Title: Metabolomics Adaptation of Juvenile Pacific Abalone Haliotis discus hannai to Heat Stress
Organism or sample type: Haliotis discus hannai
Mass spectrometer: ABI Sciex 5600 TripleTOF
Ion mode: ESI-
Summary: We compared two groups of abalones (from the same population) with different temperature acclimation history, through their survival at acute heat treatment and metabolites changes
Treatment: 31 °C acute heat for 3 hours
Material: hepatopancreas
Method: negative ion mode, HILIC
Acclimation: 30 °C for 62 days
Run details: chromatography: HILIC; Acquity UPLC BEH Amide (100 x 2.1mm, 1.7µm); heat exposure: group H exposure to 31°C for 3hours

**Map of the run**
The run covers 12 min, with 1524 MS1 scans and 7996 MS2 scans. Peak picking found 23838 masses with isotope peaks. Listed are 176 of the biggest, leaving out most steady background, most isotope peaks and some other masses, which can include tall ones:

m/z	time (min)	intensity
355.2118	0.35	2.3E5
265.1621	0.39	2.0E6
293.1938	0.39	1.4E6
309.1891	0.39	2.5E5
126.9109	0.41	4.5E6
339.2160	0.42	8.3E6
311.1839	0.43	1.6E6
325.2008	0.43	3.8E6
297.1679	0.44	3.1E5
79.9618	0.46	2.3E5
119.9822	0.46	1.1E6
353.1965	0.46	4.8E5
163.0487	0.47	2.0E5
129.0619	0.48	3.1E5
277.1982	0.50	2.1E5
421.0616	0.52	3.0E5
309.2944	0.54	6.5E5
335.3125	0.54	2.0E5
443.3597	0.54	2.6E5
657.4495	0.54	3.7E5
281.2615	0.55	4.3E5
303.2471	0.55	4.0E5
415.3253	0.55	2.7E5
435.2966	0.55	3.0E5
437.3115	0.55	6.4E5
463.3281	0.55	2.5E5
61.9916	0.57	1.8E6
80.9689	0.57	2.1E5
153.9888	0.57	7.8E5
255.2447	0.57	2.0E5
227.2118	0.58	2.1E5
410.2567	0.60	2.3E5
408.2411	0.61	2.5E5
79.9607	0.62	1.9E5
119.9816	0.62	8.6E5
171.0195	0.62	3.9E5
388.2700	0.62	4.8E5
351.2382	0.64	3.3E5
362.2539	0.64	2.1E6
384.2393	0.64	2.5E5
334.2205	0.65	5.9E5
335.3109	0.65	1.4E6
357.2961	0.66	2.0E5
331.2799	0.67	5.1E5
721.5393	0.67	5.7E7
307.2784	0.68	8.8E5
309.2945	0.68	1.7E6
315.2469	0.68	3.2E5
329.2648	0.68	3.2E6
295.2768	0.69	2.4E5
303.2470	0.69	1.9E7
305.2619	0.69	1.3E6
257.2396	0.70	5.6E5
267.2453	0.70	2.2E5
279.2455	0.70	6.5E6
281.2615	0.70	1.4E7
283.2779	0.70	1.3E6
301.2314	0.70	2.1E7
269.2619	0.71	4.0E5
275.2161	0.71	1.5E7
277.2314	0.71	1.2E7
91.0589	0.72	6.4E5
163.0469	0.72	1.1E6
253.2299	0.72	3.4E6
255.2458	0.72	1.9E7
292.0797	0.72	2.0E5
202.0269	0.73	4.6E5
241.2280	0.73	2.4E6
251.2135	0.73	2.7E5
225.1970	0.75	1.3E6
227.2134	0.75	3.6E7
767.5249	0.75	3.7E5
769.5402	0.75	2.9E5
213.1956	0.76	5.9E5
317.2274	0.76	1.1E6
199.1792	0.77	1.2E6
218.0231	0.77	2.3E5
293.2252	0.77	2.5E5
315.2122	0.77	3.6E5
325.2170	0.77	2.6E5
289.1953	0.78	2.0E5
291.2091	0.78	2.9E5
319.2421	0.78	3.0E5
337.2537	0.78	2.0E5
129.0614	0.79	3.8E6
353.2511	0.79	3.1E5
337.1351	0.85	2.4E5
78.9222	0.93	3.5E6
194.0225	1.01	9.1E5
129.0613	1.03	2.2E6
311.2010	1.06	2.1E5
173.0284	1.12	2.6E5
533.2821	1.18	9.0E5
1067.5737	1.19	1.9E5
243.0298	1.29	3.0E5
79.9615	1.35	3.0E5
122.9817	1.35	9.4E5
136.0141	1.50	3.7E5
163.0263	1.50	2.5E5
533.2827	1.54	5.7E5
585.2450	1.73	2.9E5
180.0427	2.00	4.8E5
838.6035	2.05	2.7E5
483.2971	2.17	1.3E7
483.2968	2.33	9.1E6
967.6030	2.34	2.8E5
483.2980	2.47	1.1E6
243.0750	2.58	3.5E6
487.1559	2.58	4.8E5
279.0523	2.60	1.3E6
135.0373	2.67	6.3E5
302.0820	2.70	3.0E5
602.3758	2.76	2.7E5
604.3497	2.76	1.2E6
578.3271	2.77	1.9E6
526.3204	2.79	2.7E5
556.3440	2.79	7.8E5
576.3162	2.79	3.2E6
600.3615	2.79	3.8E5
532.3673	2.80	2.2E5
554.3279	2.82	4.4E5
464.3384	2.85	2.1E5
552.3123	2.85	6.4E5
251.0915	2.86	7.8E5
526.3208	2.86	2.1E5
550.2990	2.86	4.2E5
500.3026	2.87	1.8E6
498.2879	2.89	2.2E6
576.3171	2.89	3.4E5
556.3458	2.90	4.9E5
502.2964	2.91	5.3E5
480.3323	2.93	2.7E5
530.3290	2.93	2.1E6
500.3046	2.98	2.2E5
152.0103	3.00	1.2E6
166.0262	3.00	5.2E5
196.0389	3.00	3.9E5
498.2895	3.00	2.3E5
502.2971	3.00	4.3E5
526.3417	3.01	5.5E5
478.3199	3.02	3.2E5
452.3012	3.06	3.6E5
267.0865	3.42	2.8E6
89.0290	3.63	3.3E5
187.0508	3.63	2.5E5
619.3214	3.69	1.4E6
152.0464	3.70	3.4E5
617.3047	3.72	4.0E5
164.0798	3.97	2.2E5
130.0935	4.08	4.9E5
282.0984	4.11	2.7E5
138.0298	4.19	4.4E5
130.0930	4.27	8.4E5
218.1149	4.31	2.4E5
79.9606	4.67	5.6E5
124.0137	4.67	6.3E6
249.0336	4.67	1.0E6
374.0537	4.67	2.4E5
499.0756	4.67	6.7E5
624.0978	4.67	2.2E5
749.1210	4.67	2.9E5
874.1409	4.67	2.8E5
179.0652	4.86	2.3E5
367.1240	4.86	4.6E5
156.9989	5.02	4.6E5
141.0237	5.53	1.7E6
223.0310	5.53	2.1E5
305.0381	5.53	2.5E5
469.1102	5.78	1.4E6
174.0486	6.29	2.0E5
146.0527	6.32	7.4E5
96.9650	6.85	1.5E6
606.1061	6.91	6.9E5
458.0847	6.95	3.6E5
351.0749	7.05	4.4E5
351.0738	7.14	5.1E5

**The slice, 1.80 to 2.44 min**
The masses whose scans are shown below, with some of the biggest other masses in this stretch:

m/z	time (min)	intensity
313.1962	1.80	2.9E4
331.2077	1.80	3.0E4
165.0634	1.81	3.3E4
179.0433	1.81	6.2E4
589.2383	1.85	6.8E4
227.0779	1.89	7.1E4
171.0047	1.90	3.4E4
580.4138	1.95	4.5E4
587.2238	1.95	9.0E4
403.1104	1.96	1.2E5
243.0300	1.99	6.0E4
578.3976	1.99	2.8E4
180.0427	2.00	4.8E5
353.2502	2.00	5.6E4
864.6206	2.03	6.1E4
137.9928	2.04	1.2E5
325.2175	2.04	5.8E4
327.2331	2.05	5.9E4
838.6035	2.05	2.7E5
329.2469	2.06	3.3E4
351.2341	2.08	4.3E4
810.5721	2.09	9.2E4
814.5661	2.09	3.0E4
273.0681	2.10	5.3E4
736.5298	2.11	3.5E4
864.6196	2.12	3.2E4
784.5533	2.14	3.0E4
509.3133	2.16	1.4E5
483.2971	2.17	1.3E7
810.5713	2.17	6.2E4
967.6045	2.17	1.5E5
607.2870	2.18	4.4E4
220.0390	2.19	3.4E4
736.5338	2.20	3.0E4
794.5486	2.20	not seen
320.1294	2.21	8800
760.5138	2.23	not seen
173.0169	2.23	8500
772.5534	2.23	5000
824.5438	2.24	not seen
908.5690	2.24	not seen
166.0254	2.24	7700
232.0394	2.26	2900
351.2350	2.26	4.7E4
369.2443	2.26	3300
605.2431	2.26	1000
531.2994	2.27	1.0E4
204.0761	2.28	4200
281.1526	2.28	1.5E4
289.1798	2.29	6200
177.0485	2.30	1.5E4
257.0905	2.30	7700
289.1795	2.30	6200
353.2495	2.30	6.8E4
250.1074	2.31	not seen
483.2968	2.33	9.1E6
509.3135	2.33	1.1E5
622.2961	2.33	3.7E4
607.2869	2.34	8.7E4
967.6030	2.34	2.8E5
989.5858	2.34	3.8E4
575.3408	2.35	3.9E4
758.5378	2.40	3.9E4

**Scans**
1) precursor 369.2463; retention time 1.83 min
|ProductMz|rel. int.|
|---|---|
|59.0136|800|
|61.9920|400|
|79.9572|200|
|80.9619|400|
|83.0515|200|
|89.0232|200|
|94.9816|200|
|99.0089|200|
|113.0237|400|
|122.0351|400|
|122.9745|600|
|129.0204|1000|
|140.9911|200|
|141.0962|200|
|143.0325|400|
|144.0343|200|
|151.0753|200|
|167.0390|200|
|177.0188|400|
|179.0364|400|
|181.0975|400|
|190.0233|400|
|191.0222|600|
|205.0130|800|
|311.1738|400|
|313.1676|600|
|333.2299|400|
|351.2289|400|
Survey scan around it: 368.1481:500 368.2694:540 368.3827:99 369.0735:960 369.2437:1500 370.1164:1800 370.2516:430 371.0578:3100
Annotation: Mass differences fit 2 H2O to 333.2299. Small ions: 59.0136 C2H3O2-. Formula: undetermined. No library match.

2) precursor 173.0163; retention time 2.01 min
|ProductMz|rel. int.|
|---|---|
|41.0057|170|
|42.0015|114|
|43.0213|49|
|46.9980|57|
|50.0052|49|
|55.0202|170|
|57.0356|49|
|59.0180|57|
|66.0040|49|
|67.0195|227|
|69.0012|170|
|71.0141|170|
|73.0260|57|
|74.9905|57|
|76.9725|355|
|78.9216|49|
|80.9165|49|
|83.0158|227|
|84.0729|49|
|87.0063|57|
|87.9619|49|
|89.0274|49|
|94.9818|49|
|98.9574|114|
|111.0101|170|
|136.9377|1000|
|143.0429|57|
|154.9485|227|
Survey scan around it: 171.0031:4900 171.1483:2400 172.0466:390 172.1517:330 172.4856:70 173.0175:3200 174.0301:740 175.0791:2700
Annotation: Small ions: 111.0101 C5H3O3-. Formula: undetermined. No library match.

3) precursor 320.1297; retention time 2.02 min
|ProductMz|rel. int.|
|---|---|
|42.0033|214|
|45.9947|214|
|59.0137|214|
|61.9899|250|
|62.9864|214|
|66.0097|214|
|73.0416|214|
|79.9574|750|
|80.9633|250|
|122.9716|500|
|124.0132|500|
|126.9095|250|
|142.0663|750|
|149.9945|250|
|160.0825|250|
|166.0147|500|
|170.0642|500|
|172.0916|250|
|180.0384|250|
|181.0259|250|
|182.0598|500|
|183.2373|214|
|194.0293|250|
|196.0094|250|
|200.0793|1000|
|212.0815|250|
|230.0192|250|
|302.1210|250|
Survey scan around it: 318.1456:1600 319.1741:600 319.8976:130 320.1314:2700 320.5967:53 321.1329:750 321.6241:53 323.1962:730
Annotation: Mass differences fit H2O to 302.1210. Small ions: 73.0416 C2H5N2O-, 59.0137 C2H3O2-. Formula: undetermined. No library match.

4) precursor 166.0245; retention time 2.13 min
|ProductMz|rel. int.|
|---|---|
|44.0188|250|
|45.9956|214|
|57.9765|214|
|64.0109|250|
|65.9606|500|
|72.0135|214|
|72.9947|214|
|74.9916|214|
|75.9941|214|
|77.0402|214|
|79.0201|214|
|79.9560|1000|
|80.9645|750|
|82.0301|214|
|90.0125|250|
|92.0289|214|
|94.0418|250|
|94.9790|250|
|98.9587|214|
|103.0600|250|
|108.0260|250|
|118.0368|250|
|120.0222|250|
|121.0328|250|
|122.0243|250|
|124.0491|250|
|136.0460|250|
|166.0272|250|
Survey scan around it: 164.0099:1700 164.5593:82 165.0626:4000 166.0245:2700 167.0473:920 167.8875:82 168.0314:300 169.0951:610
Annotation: Small ions: 72.9947 C2HO3-. Formula: undetermined. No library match.

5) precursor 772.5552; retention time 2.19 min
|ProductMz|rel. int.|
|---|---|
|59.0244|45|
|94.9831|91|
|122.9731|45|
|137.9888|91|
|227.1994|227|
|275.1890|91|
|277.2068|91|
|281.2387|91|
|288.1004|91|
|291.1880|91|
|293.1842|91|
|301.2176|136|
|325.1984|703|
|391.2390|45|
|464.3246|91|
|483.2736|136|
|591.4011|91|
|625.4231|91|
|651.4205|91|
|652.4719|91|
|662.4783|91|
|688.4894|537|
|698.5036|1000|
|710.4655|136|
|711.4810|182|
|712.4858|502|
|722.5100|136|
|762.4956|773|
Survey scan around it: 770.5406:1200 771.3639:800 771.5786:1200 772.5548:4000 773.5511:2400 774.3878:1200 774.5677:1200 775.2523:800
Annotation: Tentative composition C42H78NO11-.

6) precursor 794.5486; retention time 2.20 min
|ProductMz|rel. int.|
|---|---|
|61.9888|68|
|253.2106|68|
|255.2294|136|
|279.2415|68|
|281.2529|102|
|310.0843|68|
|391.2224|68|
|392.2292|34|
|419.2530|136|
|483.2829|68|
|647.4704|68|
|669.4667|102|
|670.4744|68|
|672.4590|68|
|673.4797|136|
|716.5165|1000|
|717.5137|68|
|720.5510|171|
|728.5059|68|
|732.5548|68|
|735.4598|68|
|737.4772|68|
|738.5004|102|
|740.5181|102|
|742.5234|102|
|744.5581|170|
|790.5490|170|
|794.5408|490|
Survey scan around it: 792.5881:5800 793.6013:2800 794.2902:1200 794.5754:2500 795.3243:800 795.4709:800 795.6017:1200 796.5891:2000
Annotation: Mass differences fit C4H8 to 738.5004, C2H2O3 to 720.5510. Formula: undetermined. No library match.

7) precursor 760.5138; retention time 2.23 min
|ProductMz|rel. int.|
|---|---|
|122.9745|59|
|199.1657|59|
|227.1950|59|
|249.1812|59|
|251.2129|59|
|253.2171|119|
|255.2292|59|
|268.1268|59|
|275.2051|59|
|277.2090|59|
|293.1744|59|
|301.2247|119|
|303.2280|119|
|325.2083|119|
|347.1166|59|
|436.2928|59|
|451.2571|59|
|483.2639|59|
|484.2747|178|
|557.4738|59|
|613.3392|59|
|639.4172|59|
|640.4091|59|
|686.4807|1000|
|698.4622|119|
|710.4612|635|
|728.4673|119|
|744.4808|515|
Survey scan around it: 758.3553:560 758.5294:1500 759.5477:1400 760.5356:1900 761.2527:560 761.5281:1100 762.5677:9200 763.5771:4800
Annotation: Tentative composition C40H75NO10P-. Class: Glycerophospholipids.
Annotated peaks:
- m/z 744.4808 C39H71NO10P-
- m/z 686.4807 C37H69NO8P-
- m/z 557.4738 C33H66O4P-
- m/z 484.2747 C21H43NO9P-
- m/z 275.2051 C18H27O2-
- m/z 253.2171 C16H29O2-

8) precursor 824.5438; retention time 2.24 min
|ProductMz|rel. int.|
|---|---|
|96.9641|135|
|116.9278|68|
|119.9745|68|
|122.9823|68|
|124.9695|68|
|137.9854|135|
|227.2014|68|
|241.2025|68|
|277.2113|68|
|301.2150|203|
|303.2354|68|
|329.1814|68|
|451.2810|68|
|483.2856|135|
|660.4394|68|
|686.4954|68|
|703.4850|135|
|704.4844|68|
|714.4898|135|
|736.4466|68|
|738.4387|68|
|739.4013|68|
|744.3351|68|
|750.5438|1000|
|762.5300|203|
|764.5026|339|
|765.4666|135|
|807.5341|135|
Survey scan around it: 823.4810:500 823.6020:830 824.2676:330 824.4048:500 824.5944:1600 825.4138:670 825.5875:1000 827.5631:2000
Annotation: Tentatively the lipid PC 36:5 (C44H78NO8P, [M+HCOO]-).
Annotated peaks:
- m/z 750.5438 C43H77NO7P-
- m/z 738.4387 C39H65NO10P-
- m/z 714.4898 C42H69NO6P-
- m/z 660.4394 C38H63NO6P-
- m/z 303.2354 C20H31O2-
- m/z 227.2014 C14H27O2-

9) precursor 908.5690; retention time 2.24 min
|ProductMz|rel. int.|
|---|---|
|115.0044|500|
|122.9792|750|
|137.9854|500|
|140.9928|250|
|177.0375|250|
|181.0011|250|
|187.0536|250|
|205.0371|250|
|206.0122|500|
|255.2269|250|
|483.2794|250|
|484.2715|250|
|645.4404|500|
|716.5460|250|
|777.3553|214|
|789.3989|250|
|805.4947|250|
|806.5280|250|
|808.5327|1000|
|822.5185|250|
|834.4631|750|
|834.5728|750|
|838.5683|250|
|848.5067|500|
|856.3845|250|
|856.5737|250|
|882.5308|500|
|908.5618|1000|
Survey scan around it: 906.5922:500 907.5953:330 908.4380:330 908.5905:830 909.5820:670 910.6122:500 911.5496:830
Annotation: Mass differences fit C2H2O3 to 834.5728. Small ions: 115.0044 C4H3O4-. Formula: undetermined. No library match.

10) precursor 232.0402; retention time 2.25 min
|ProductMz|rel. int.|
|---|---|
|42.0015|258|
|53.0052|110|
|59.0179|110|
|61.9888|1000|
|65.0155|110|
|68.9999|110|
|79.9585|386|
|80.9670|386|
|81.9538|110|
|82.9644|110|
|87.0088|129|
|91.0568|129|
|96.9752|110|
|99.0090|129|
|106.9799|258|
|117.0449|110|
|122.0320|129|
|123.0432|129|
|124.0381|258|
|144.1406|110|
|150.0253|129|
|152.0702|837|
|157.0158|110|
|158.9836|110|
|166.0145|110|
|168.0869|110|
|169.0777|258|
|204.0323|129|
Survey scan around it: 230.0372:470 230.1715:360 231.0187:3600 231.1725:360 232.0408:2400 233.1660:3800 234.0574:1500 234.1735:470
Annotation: Small ions: 91.0568 C7H7-, 87.0088 C3H3O3-. Candidate ion formulas, none certain: C7H10N3O4S-, score 0.16. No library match.

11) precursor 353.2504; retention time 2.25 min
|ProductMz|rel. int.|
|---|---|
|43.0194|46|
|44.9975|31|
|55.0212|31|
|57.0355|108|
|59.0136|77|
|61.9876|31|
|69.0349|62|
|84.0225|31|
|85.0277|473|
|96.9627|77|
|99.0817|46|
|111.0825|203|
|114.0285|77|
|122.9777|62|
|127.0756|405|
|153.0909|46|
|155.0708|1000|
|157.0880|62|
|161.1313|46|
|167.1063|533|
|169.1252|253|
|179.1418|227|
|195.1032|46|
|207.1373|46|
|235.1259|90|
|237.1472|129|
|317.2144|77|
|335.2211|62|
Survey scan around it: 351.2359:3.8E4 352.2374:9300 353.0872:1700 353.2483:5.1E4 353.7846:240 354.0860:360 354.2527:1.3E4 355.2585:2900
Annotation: Small ions: 59.0136 C2H3O2-, 57.0355 C3H5O-. Formula: undetermined. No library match.

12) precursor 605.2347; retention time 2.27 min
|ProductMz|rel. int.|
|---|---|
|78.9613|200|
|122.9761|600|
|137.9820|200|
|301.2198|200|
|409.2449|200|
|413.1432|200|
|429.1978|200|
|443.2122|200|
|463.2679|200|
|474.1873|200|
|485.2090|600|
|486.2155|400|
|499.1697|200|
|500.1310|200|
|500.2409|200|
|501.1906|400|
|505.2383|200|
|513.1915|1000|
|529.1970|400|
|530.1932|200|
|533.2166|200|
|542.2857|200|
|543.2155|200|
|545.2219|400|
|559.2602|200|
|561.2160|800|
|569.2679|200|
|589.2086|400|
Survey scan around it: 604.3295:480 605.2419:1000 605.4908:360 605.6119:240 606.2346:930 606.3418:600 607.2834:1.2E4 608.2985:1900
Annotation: Mass differences fit HCl to 569.2679, C2H4O2 to 545.2219. Formula: undetermined. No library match.

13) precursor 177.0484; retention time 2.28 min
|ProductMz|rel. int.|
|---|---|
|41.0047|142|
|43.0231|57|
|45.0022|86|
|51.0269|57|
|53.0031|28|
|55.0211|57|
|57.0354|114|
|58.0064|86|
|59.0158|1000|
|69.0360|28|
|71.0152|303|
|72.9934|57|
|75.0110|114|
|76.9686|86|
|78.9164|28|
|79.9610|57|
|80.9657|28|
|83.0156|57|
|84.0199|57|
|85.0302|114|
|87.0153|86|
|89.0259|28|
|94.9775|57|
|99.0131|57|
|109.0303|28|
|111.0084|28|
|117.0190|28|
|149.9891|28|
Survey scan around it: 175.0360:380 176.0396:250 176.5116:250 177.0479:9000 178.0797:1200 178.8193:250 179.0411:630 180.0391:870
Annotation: Formula: undetermined. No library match.

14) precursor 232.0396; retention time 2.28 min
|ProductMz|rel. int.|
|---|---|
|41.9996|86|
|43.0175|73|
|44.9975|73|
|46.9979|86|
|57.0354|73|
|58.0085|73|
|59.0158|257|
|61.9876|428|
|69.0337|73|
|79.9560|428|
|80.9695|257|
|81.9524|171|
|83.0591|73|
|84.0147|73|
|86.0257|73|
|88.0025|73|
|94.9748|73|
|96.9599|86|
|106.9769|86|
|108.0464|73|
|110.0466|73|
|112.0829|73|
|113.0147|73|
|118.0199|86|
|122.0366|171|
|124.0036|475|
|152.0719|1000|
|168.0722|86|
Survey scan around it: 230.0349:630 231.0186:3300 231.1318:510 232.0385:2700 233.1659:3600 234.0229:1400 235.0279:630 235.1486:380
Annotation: Small ions: 86.0257 C3H4NO2-, 59.0158 C2H3O2-, 57.0354 C3H5O-. Candidate ion formulas, none certain: C8H11NO5P-, score 0.35. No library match.

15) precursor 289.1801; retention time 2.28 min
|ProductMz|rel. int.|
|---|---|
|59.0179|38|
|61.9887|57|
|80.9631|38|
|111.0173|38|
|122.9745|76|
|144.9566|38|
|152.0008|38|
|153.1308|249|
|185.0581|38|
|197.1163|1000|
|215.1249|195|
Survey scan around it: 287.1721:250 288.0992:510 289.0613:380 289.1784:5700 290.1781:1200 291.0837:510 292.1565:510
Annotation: Tentative composition C18H25O3-. Much of the strong signal is not assigned to this ion.

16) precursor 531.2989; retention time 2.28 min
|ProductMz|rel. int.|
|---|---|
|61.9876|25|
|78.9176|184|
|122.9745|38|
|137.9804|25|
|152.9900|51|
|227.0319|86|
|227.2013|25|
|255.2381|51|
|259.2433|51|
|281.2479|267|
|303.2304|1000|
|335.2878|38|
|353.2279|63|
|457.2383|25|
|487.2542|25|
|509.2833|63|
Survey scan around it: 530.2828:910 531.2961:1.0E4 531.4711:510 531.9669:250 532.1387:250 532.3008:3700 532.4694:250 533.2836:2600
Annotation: Tentative composition C30H43O8-. A better scan would help confirm this.

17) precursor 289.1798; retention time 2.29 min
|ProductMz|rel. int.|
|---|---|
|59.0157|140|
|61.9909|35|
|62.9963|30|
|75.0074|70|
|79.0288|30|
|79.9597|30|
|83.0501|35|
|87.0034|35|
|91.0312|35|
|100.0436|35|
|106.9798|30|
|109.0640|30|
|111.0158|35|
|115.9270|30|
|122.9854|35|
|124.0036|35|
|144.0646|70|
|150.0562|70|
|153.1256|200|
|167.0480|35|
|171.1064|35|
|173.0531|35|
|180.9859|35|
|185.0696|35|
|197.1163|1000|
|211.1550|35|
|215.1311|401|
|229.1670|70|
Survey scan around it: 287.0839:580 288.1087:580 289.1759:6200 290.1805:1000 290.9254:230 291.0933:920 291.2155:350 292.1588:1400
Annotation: Tentative composition C18H25O3-. Much of the strong signal is not assigned to this ion.

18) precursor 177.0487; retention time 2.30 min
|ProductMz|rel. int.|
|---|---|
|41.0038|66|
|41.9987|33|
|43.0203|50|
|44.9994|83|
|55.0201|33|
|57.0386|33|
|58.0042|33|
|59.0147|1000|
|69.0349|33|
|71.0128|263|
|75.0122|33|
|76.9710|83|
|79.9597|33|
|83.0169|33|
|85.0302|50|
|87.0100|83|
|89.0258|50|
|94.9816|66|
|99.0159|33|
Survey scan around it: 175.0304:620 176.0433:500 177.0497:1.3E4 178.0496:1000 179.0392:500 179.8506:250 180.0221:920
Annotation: Small ions: 71.0128 C3H3O2-. Formula: undetermined. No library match.

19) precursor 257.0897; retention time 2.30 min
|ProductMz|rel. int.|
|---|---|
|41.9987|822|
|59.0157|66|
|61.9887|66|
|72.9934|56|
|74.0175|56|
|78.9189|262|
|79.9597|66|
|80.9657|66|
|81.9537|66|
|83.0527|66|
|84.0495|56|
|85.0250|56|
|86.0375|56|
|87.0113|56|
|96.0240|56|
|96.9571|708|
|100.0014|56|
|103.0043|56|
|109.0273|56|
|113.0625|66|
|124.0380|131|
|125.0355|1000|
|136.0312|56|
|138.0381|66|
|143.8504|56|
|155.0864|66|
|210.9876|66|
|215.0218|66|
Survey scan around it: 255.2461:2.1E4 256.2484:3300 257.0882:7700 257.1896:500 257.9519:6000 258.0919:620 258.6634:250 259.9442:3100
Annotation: Small ions: 72.9934 C2HO3-, 59.0157 C2H3O2-. Formula: undetermined. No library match.

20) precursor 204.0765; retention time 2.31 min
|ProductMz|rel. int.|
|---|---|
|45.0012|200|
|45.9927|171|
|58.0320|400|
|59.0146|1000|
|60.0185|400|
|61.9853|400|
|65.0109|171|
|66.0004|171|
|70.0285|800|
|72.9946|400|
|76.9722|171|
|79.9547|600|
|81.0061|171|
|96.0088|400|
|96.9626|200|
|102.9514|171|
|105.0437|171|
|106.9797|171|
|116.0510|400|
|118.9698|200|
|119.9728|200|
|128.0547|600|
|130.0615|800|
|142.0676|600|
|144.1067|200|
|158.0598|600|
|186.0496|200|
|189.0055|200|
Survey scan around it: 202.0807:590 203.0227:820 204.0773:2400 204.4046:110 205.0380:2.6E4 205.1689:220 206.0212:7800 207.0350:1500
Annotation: Small ions: 59.0146 C2H3O2-. Formula: undetermined. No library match.

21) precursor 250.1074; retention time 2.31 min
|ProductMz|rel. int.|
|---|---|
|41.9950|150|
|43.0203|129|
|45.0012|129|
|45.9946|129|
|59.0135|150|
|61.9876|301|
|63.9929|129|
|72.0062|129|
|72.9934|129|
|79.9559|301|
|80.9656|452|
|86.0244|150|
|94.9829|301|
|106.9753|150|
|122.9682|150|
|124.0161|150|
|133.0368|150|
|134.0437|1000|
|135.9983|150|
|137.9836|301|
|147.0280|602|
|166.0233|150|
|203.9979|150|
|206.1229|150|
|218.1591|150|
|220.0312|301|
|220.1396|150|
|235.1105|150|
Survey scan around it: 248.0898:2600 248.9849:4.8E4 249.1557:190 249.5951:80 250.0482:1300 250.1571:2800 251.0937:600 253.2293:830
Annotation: Small ions: 86.0244 C3H4NO2-, 72.9934 C2HO3-, 59.0135 C2H3O2-, 43.0203 C2H3O-. Formula: undetermined. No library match.

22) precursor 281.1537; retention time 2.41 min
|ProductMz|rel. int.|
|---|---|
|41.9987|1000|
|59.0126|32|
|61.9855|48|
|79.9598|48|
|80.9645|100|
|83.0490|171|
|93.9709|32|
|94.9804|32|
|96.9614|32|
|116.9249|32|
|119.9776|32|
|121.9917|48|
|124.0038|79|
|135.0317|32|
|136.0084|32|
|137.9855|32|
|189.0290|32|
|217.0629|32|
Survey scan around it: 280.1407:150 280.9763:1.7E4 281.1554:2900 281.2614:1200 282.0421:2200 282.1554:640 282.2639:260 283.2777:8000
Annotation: Candidate ion formulas, none certain: C11H25N2O4S-, score 0.08. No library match. The spectrum may be mixed.

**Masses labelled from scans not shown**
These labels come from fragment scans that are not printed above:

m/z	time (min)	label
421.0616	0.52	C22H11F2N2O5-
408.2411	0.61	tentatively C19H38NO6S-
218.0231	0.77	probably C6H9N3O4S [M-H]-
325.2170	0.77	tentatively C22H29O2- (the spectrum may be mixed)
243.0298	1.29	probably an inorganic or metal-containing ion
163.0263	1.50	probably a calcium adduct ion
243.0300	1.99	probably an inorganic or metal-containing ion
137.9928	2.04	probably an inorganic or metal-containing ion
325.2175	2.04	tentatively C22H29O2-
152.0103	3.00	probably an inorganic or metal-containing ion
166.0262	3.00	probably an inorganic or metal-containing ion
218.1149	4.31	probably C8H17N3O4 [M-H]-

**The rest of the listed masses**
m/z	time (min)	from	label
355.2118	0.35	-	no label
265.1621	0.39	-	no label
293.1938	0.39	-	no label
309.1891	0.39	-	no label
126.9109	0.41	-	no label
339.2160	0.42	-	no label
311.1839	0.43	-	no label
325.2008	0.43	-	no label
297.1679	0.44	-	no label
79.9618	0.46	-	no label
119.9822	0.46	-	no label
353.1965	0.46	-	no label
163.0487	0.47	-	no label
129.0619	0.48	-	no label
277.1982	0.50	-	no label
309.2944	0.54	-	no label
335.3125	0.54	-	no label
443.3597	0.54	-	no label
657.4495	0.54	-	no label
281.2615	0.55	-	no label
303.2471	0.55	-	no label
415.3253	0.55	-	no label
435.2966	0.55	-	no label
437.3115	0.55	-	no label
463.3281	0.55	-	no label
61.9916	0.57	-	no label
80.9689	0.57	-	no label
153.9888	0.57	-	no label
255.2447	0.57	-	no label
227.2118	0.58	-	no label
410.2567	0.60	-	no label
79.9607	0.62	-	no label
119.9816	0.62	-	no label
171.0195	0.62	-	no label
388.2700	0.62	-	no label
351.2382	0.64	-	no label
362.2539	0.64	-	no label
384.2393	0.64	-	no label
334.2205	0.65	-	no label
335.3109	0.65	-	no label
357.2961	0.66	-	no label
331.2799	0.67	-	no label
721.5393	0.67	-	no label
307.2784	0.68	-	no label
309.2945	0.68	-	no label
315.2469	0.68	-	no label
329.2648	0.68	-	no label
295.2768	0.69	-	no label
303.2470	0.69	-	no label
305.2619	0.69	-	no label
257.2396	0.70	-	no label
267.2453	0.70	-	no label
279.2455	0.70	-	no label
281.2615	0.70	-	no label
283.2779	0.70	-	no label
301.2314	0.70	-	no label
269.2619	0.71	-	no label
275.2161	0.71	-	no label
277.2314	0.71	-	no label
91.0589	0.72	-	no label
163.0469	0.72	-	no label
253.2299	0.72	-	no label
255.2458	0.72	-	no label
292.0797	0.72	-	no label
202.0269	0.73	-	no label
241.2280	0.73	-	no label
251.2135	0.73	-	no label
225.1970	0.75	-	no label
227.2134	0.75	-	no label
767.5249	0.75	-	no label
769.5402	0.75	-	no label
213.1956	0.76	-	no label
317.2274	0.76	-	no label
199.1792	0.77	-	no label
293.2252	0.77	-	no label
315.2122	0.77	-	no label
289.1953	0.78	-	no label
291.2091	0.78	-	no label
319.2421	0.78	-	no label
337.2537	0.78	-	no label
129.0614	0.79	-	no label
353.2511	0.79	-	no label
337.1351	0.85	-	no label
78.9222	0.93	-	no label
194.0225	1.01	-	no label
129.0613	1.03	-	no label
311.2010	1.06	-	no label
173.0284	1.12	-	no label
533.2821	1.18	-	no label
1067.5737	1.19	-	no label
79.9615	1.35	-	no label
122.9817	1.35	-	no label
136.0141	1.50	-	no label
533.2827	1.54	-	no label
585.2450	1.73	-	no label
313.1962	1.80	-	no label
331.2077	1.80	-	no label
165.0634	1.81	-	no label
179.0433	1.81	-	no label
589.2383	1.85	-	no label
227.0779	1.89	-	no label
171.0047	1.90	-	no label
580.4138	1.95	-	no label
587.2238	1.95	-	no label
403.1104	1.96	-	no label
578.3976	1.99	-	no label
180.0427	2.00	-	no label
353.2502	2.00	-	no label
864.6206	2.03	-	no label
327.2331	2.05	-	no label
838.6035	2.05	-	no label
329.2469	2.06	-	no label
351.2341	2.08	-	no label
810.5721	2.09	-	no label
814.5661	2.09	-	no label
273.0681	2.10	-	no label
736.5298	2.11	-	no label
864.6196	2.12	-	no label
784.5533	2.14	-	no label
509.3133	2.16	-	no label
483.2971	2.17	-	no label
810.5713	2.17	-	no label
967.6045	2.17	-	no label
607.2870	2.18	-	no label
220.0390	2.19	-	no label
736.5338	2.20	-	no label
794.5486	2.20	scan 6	no label
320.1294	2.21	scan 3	no label
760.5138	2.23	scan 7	tentatively C40H75NO10P- (not in the survey scan, so doubtful)
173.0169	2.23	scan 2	no label
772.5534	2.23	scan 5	tentatively C42H78NO11-
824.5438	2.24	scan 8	tentatively PC 36:5, C44H78NO8P [M+HCOO]- (not in the survey scan, so doubtful)
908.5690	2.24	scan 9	no label
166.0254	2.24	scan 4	no label
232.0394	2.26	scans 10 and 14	no label
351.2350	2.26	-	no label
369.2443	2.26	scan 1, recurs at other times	no label (perhaps background, or a peak's tail)
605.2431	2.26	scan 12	no label
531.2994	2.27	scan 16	tentatively C30H43O8-
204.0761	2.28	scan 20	no label
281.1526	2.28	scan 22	no label
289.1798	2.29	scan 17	tentatively C18H25O3- (the spectrum may be mixed)
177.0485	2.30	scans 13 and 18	no label
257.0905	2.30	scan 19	no label
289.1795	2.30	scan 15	tentatively C18H25O3- (the spectrum may be mixed)
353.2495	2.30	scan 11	no label
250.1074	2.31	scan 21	no label
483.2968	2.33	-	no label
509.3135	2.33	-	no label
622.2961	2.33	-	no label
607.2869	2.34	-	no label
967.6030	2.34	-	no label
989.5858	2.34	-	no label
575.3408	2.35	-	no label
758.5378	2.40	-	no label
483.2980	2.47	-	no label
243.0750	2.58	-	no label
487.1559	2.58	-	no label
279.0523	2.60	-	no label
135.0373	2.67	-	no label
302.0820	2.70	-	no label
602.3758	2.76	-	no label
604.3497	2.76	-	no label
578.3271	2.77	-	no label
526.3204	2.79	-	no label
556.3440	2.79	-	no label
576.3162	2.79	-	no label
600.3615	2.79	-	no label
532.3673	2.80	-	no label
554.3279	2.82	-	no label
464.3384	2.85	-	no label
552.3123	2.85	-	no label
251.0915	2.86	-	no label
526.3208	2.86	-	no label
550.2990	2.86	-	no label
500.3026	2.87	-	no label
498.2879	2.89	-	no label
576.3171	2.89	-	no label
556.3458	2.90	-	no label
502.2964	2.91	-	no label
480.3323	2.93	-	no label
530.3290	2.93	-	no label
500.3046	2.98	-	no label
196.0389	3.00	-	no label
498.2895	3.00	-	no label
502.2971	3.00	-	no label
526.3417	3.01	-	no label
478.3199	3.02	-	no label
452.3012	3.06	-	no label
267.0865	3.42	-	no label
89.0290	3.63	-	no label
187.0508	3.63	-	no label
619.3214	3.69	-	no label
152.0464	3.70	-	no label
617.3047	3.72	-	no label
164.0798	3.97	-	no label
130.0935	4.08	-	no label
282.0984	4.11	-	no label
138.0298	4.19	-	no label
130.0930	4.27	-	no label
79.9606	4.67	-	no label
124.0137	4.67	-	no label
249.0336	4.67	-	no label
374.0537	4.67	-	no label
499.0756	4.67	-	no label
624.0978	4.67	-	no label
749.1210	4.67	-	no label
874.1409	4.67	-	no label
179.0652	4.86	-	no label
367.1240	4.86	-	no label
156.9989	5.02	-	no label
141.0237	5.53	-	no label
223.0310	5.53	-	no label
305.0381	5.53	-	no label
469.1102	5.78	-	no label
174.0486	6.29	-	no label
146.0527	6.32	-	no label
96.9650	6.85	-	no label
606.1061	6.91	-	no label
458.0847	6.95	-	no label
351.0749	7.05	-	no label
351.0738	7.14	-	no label